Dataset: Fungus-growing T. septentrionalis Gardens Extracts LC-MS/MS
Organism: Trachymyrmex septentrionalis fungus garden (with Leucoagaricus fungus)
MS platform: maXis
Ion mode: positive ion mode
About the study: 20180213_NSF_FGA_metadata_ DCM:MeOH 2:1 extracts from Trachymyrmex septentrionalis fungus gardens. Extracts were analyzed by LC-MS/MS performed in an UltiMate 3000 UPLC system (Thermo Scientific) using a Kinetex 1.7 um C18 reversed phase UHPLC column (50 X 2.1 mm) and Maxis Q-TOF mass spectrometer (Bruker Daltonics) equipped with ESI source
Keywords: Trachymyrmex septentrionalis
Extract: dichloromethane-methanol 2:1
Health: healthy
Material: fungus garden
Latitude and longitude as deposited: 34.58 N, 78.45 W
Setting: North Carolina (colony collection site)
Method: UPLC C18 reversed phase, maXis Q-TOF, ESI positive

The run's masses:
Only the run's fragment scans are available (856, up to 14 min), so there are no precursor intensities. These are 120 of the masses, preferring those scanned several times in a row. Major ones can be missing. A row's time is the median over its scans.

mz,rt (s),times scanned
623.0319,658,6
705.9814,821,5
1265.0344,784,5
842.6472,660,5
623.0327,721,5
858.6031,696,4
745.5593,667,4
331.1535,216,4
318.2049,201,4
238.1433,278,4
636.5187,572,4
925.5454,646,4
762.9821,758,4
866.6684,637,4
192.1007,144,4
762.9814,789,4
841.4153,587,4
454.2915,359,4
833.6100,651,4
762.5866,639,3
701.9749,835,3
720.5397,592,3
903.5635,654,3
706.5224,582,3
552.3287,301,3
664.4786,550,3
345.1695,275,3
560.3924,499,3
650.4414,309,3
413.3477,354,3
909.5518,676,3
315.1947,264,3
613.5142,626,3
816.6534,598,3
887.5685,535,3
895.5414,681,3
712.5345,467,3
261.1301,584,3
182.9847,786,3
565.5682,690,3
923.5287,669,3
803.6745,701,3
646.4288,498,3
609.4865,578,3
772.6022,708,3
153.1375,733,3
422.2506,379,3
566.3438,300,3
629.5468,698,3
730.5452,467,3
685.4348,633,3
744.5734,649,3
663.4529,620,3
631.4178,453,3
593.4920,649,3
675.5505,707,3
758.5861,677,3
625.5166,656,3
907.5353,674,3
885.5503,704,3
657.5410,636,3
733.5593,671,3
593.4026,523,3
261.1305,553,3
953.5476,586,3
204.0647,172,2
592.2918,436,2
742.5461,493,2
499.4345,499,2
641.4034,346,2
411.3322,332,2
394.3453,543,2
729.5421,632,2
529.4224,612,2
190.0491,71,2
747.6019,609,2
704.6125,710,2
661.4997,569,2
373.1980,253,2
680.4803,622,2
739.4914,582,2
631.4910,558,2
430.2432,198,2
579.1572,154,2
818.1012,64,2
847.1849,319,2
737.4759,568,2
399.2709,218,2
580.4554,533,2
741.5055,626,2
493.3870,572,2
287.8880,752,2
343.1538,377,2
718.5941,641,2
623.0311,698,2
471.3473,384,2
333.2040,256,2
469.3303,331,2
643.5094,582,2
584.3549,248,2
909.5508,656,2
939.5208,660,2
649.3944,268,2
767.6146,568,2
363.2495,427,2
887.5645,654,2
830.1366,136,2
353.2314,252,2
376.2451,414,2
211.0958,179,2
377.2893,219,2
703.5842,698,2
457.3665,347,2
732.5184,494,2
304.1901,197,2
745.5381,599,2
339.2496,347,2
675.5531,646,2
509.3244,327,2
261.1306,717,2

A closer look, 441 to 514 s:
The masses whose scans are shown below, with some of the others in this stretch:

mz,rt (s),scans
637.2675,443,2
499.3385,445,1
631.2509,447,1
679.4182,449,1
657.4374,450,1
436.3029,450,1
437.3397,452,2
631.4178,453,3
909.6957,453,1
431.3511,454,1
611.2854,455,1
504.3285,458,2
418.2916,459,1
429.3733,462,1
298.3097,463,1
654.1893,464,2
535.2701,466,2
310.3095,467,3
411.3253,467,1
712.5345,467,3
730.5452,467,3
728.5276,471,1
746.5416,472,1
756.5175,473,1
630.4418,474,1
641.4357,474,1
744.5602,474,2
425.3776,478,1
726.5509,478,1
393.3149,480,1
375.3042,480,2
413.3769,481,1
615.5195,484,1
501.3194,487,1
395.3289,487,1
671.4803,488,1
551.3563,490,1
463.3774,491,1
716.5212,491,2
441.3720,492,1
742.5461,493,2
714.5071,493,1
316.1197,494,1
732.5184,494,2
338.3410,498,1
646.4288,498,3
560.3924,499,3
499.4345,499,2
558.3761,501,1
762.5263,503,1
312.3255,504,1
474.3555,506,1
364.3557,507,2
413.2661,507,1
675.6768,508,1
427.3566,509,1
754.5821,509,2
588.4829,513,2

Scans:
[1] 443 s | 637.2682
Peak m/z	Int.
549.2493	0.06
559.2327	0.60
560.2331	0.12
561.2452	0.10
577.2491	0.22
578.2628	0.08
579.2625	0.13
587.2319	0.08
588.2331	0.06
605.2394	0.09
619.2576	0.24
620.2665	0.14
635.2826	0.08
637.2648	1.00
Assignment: Best ion formula, uncertain: C36H37N4O7+. A better scan would help confirm this.
Peak formulas, by exact mass:
- 549.2493: C33H33N4O4+
- 559.2327: C34H31N4O4+
- 577.2491: C34H33N4O5+
- 578.2628: C35H36N3O5+
- 579.2625: C34H35N4O5+
- 587.2319: C35H31N4O5+
- 588.2331: C35H32N4O5+•
- 605.2394: C35H33N4O6+
- 619.2576: C36H35N4O6+
- 620.2665: C36H36N4O6+•
- 637.2648: C36H37N4O7+ precursor

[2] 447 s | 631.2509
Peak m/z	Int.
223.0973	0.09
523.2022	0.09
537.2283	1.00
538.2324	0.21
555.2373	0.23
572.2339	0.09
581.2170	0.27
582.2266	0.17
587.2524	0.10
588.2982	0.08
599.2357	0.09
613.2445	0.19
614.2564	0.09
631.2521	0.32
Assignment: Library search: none. No formula scored well. Mass differences fit H2O to 613.2445.

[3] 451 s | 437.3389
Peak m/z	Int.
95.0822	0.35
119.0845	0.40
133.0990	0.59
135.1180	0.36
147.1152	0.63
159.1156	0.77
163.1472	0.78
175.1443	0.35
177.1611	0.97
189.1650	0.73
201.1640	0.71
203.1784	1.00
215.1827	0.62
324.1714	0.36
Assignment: The ion is C30H45O2+. Much of the strong signal is not assigned to this ion.

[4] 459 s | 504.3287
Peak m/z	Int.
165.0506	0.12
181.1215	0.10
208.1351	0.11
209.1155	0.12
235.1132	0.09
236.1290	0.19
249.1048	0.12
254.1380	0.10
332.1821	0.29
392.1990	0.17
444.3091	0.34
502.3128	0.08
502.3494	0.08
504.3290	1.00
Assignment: Ion C27H47NNaO6+, likely [M+Na]+ of C27H47NO6; structure open. A better scan would help confirm this.
Peak formulas, by exact mass:
- 209.1155: C10H18NaO3+
- 235.1132: C17H15O+
- 236.1290: C13H18NO3+
- 332.1821: C17H27NNaO4+
- 444.3091: C25H43NNaO4+
- 504.3290: C27H47NNaO6+ precursor

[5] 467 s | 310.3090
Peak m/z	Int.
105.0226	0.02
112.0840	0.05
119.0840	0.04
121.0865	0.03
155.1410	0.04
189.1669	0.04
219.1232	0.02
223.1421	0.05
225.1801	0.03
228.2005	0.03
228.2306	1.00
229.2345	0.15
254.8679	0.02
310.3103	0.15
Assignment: Ion C20H40NO+, likely [M+H]+ of C20H39NO; structure open. A better scan would help confirm this.
Peak formulas, by exact mass:
- 228.2306: C14H30NO+
- 310.3103: C20H40NO+ precursor
Candidates for C20H39NO [M+H]+, with the chance of each:
- 0.42 N-cyclohexyltetradecanamide, CCCCCCCCCCCCCC(=O)NC1CCCCC1
- 0.58 other

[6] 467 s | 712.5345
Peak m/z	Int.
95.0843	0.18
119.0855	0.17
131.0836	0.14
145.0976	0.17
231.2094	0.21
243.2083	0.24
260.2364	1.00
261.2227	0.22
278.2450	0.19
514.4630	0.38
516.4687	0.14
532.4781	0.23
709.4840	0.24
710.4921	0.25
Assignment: Best ion formula, uncertain: C40H74NO9+. A better scan would help confirm this.
Peak formulas, by exact mass:
- 119.0855: C9H11+
- 231.2094: C17H27+
- 260.2364: C18H30N+
- 261.2227: C18H29O+
- 514.4630: C34H60NO2+
- 516.4687: C38H60+•

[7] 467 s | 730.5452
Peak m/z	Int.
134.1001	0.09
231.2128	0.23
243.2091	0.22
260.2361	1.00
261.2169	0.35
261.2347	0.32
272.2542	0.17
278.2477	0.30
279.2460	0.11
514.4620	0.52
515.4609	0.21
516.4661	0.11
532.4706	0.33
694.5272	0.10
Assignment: Likely the lipid HexCer 34:2;O4 (C40H75NO10, [M+H]+).
Peak formulas, by exact mass:
- 231.2128: C17H27+
- 243.2091: C18H27+
- 260.2361: C18H30N+
- 278.2477: C18H32NO+
- 532.4706: C34H62NO3+
- 694.5272: C40H72NO8+

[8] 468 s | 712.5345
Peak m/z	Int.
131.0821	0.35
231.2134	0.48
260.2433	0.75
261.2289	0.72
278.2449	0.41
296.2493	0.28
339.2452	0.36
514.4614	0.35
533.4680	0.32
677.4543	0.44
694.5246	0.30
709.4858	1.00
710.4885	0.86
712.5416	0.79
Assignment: Best ion formula, uncertain: C40H74NO9+.

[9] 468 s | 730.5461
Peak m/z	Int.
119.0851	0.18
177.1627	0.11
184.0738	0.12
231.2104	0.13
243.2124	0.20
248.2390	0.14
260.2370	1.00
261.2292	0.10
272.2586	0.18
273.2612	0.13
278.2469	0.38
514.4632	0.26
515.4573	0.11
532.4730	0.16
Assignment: Best ion formula, uncertain: C40H76NO10+.
Peak formulas, by exact mass:
- 119.0851: C9H11+
- 177.1627: C13H21+
- 231.2104: C17H27+
- 243.2124: C18H27+
- 248.2390: C17H30N+
- 260.2370: C18H30N+
- 272.2586: C16H34NO2+
- 278.2469: C18H32NO+
- 532.4730: C34H62NO3+

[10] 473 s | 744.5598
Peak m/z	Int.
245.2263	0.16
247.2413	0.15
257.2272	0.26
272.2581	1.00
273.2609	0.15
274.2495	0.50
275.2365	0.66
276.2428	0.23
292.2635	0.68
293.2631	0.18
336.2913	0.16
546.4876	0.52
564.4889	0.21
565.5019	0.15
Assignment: [M+H]+ of HexCer 35:2;O4, C41H77NO10.
Peak formulas, by exact mass:
- 245.2263: C18H29+
- 247.2413: C18H31+
- 257.2272: C19H29+
- 272.2581: C16H34NO2+
- 275.2365: C19H31O+
- 292.2635: C19H34NO+
- 336.2913: C21H38NO2+
- 546.4876: C35H64NO3+
- 564.4889: C39H64O2+•
- 565.5019: C39H65O2+

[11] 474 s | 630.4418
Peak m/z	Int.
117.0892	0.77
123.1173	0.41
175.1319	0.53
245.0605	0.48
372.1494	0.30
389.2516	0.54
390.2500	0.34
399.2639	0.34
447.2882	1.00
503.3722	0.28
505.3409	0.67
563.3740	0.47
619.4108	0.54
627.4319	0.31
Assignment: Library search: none. No formula scored well. Fragments with one fitting formula: 123.1173 C9H15+.

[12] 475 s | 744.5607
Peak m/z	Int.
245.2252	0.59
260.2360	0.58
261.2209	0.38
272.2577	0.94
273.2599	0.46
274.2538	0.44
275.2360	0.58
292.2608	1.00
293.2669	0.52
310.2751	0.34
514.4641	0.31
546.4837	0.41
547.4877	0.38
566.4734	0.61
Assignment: Best ion formula, uncertain: C41H78NO10+.
Peak formulas, by exact mass:
- 245.2252: C18H29+
- 260.2360: C18H30N+
- 261.2209: C18H29O+
- 272.2577: C16H34NO2+
- 274.2538: C19H32N+
- 275.2360: C19H31O+
- 310.2751: C19H36NO2+
- 547.4877: C39H63O+
- 566.4734: C38H62O3+•

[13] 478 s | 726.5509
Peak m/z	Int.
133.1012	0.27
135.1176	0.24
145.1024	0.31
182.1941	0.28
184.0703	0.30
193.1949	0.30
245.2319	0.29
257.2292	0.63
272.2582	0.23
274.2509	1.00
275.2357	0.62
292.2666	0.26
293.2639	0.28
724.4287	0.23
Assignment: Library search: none. No formula scored well. Fragments with one fitting formula: 145.1024 C11H13+, 135.1176 C10H15+, 133.1012 C10H13+.

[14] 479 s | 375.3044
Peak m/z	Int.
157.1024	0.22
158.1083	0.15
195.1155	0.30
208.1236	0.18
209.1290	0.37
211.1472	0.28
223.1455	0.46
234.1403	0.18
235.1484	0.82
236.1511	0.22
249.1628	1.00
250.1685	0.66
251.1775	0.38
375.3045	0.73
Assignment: Best ion formula, uncertain: C28H39+. A better scan would help confirm this.
Peak formulas, by exact mass:
- 157.1024: C12H13+
- 158.1083: C12H14+•
- 195.1155: C15H15+
- 208.1236: C16H16+•
- 211.1472: C16H19+
- 234.1403: C18H18+•
- 235.1484: C18H19+
- 249.1628: C19H21+
- 375.3045: C28H39+ precursor

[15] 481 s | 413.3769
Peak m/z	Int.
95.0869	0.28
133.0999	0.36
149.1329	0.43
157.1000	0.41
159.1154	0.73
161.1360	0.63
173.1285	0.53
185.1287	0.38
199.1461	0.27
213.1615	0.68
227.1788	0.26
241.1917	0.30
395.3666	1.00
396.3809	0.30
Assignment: The ion is C29H49O+. Much of the strong signal is not assigned to this ion.

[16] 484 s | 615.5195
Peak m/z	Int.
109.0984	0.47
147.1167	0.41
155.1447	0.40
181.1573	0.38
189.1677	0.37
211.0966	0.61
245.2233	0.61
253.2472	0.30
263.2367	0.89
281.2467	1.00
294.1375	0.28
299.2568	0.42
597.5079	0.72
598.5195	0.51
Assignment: Best ion formula, uncertain: C36H71O7+.

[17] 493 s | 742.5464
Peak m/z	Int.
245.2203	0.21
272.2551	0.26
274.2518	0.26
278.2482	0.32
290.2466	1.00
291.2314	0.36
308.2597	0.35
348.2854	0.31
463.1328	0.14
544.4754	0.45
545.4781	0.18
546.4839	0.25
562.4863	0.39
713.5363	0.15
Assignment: Likely the lipid HexCer 35:3;O4 (C41H75NO10, [M+H]+).
Peak formulas, by exact mass:
- 274.2518: C19H32N+
- 278.2482: C18H32NO+
- 290.2466: C19H32NO+
- 291.2314: C19H31O2+
- 308.2597: C19H34NO2+
- 544.4754: C35H62NO3+
- 562.4863: C35H64NO4+

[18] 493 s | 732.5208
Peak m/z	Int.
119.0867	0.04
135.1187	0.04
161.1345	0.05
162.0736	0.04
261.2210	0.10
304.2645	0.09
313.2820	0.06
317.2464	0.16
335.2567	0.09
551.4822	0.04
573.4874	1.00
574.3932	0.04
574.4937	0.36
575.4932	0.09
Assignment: Best ion formula, uncertain: C39H75NO9P+.
Peak formulas, by exact mass:
- 119.0867: C9H11+
- 261.2210: C18H29O+
- 304.2645: C20H34NO+
- 317.2464: C21H33O2+
- 335.2567: C21H35O3+
- 573.4874: C37H65O4+

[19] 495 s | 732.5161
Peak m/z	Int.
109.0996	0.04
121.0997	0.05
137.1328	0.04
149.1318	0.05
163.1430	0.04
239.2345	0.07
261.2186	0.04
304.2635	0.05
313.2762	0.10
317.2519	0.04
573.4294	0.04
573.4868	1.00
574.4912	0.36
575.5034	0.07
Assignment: Best ion formula, uncertain: C39H75NO9P+.
Peak formulas, by exact mass:
- 149.1318: C11H17+
- 304.2635: C20H34NO+
- 573.4868: C37H65O4+
- 575.5034: C37H67O4+

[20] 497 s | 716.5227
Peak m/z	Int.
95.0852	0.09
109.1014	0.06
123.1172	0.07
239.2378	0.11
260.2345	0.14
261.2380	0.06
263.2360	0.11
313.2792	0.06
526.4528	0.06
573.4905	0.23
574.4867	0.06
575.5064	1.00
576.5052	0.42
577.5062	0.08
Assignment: Fragments are those of a phosphatidylethanolamine. Mass fits PE 34:2, C39H74NO8P, as [M+H]+.
Peak formulas, by exact mass:
- 95.0852: C7H11+
- 109.1014: C8H13+
- 123.1172: C9H15+
- 239.2378: C16H31O+
- 263.2360: C18H31O+
- 573.4905: C37H65O4+
- 574.4867: C36H64NO4+
- 575.5064: C37H67O4+

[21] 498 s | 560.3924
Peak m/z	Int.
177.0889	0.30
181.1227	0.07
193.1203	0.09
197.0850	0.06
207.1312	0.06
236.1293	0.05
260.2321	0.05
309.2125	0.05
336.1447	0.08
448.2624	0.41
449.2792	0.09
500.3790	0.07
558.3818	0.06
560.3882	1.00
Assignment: Best ion formula, uncertain: C31H55NNaO6+. A better scan would help confirm this.
Peak formulas, by exact mass:
- 177.0889: C9H14NaO2+
- 181.1227: C11H17O2+
- 193.1203: C10H18NaO2+
- 197.0850: C13H11NO+•
- 236.1293: C13H18NO3+
- 336.1447: C15H23NNaO6+

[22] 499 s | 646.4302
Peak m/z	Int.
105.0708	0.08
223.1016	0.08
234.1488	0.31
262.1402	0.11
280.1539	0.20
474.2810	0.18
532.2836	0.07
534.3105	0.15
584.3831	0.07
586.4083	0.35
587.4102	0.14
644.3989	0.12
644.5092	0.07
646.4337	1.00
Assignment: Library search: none. No formula scored well. Mass differences fit C2H4O2 to 586.4083. Fragments with one fitting formula: 105.0708 C8H9+.

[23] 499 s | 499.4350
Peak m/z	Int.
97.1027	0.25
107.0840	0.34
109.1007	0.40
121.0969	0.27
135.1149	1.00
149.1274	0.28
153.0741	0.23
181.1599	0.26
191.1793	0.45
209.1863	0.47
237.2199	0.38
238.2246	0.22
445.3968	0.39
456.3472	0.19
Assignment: Best ion formula, uncertain: C30H59O5+. Much of the strong signal is not assigned to this ion.

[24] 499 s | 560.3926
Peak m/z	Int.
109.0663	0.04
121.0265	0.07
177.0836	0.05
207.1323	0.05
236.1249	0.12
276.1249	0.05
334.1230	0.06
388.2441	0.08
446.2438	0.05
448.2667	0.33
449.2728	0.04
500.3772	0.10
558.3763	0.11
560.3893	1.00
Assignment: Ion C31H55NNaO6+, likely [M+Na]+ of C31H55NO6; structure open. A better scan would help confirm this.
Peak formulas, by exact mass:
- 121.0265: C5H6NaO2+
- 236.1249: C11H19NNaO3+
- 276.1249: C15H18NO4+
- 388.2441: C21H35NNaO4+
- 448.2667: C23H39NNaO6+
- 500.3772: C31H50NO4+
- 560.3893: C31H55NNaO6+ precursor

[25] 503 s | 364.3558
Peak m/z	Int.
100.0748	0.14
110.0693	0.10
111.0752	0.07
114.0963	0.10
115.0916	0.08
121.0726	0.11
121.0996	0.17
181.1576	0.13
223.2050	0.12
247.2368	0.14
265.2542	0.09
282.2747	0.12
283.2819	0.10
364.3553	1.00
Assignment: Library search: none. No formula scored well.

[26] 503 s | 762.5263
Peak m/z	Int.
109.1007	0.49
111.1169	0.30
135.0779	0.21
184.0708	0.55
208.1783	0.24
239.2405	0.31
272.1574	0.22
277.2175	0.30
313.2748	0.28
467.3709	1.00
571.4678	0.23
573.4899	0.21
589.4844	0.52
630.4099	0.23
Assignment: Best ion formula, uncertain: C40H77NO10P+. Class: Glycerophospholipids.
Peak formulas, by exact mass:
- 109.1007: C8H13+
- 111.1169: C8H15+
- 277.2175: C18H29O2+
- 313.2748: C19H37O3+
- 467.3709: C28H51O5+
- 573.4899: C37H65O4+
- 589.4844: C37H65O5+
- 630.4099: C33H61NO8P+

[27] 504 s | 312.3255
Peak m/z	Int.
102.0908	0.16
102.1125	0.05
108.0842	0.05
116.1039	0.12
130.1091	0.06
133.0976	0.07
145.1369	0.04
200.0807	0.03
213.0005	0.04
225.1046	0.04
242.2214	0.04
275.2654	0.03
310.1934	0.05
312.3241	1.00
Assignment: Best ion formula, uncertain: C20H42NO+.

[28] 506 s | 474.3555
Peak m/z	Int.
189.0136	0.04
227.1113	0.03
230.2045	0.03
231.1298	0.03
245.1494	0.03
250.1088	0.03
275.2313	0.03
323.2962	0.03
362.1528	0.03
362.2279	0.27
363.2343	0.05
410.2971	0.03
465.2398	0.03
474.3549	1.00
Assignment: Best ion formula, uncertain: C29H48NO4+. A better scan would help confirm this.

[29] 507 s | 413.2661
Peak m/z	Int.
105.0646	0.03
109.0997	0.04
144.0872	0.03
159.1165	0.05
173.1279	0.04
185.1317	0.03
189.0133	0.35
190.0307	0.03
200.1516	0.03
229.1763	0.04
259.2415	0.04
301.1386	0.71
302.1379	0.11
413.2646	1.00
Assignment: [M+Na]+ of C24H38O4; a weak lead is Dioctyl Phthalate, CCCCCCCCOC(=O)c1ccccc1C(=O)OCCCCCCCC or something close to it.

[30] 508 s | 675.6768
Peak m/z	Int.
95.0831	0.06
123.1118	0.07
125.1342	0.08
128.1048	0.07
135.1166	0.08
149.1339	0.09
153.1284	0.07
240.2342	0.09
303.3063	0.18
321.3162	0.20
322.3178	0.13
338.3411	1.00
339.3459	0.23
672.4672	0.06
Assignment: The ion is C44H87N2O2+.
Peak formulas, by exact mass:
- 135.1166: C10H15+
- 149.1339: C11H17+
- 153.1284: C10H17O+
- 240.2342: C15H30NO+
- 303.3063: C22H39+
- 321.3162: C22H41O+
- 338.3411: C22H44NO+

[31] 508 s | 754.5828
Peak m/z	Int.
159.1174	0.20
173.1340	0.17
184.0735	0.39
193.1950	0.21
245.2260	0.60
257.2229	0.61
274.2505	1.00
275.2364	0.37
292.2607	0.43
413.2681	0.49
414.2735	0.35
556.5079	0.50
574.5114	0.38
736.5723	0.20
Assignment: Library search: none. No formula scored well. Mass differences fit H2O to 736.5723. Fragments with one fitting formula: 159.1174 C12H15+.

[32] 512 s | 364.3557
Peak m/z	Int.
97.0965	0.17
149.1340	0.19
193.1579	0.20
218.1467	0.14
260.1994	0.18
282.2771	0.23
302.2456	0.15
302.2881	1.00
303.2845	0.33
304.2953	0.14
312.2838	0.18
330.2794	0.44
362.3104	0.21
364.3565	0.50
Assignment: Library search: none. No formula scored well.

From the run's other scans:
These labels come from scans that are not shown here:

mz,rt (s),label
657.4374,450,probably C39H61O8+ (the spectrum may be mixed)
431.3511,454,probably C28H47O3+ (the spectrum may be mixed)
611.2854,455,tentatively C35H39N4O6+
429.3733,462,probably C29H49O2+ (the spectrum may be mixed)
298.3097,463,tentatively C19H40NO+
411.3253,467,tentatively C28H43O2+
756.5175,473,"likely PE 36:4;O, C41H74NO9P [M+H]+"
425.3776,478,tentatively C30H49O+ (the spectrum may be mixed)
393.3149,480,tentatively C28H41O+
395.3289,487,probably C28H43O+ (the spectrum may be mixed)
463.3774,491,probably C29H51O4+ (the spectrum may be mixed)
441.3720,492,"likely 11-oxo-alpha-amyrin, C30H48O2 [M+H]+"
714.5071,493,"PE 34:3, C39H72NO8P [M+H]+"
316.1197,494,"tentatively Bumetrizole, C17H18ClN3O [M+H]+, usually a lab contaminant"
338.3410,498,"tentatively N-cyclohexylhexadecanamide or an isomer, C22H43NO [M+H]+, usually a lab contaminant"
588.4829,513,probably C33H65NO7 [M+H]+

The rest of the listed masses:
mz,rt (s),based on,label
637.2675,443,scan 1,tentatively C36H37N4O7+
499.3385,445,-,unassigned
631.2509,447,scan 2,unassigned
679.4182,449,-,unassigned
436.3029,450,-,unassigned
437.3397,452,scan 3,probably C30H45O2+ (the spectrum may be mixed)
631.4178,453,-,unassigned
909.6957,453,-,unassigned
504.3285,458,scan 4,probably C27H47NO6 [M+Na]+
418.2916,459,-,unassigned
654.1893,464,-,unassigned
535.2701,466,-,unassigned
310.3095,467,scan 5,probably C20H39NO [M+H]+
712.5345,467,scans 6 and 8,tentatively C40H74NO9+
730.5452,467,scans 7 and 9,"likely HexCer 34:2;O4, C40H75NO10 [M+H]+"
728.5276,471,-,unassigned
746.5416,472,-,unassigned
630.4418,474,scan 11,unassigned
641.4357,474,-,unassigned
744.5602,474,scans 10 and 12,"HexCer 35:2;O4, C41H77NO10 [M+H]+"
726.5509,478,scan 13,unassigned
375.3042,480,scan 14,tentatively C28H39+
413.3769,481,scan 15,probably C29H49O+ (the spectrum may be mixed)
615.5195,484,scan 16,tentatively C36H71O7+
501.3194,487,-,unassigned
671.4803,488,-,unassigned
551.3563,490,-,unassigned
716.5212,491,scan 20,"PE 34:2, C39H74NO8P [M+H]+"
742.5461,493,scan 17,"likely HexCer 35:3;O4, C41H75NO10 [M+H]+"
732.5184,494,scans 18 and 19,tentatively C39H75NO9P+
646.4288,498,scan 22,unassigned
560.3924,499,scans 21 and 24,probably C31H55NO6 [M+Na]+
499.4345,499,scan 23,tentatively C30H59O5+ (the spectrum may be mixed)
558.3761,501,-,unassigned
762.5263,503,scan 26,tentatively C40H77NO10P+
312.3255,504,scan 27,tentatively C20H42NO+
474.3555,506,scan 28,tentatively C29H48NO4+
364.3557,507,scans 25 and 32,unassigned
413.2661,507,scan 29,"tentatively Dioctyl Phthalate or an isomer, C24H38O4 [M+Na]+, usually a lab contaminant"
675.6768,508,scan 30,C44H87N2O2+
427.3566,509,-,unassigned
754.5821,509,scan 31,unassigned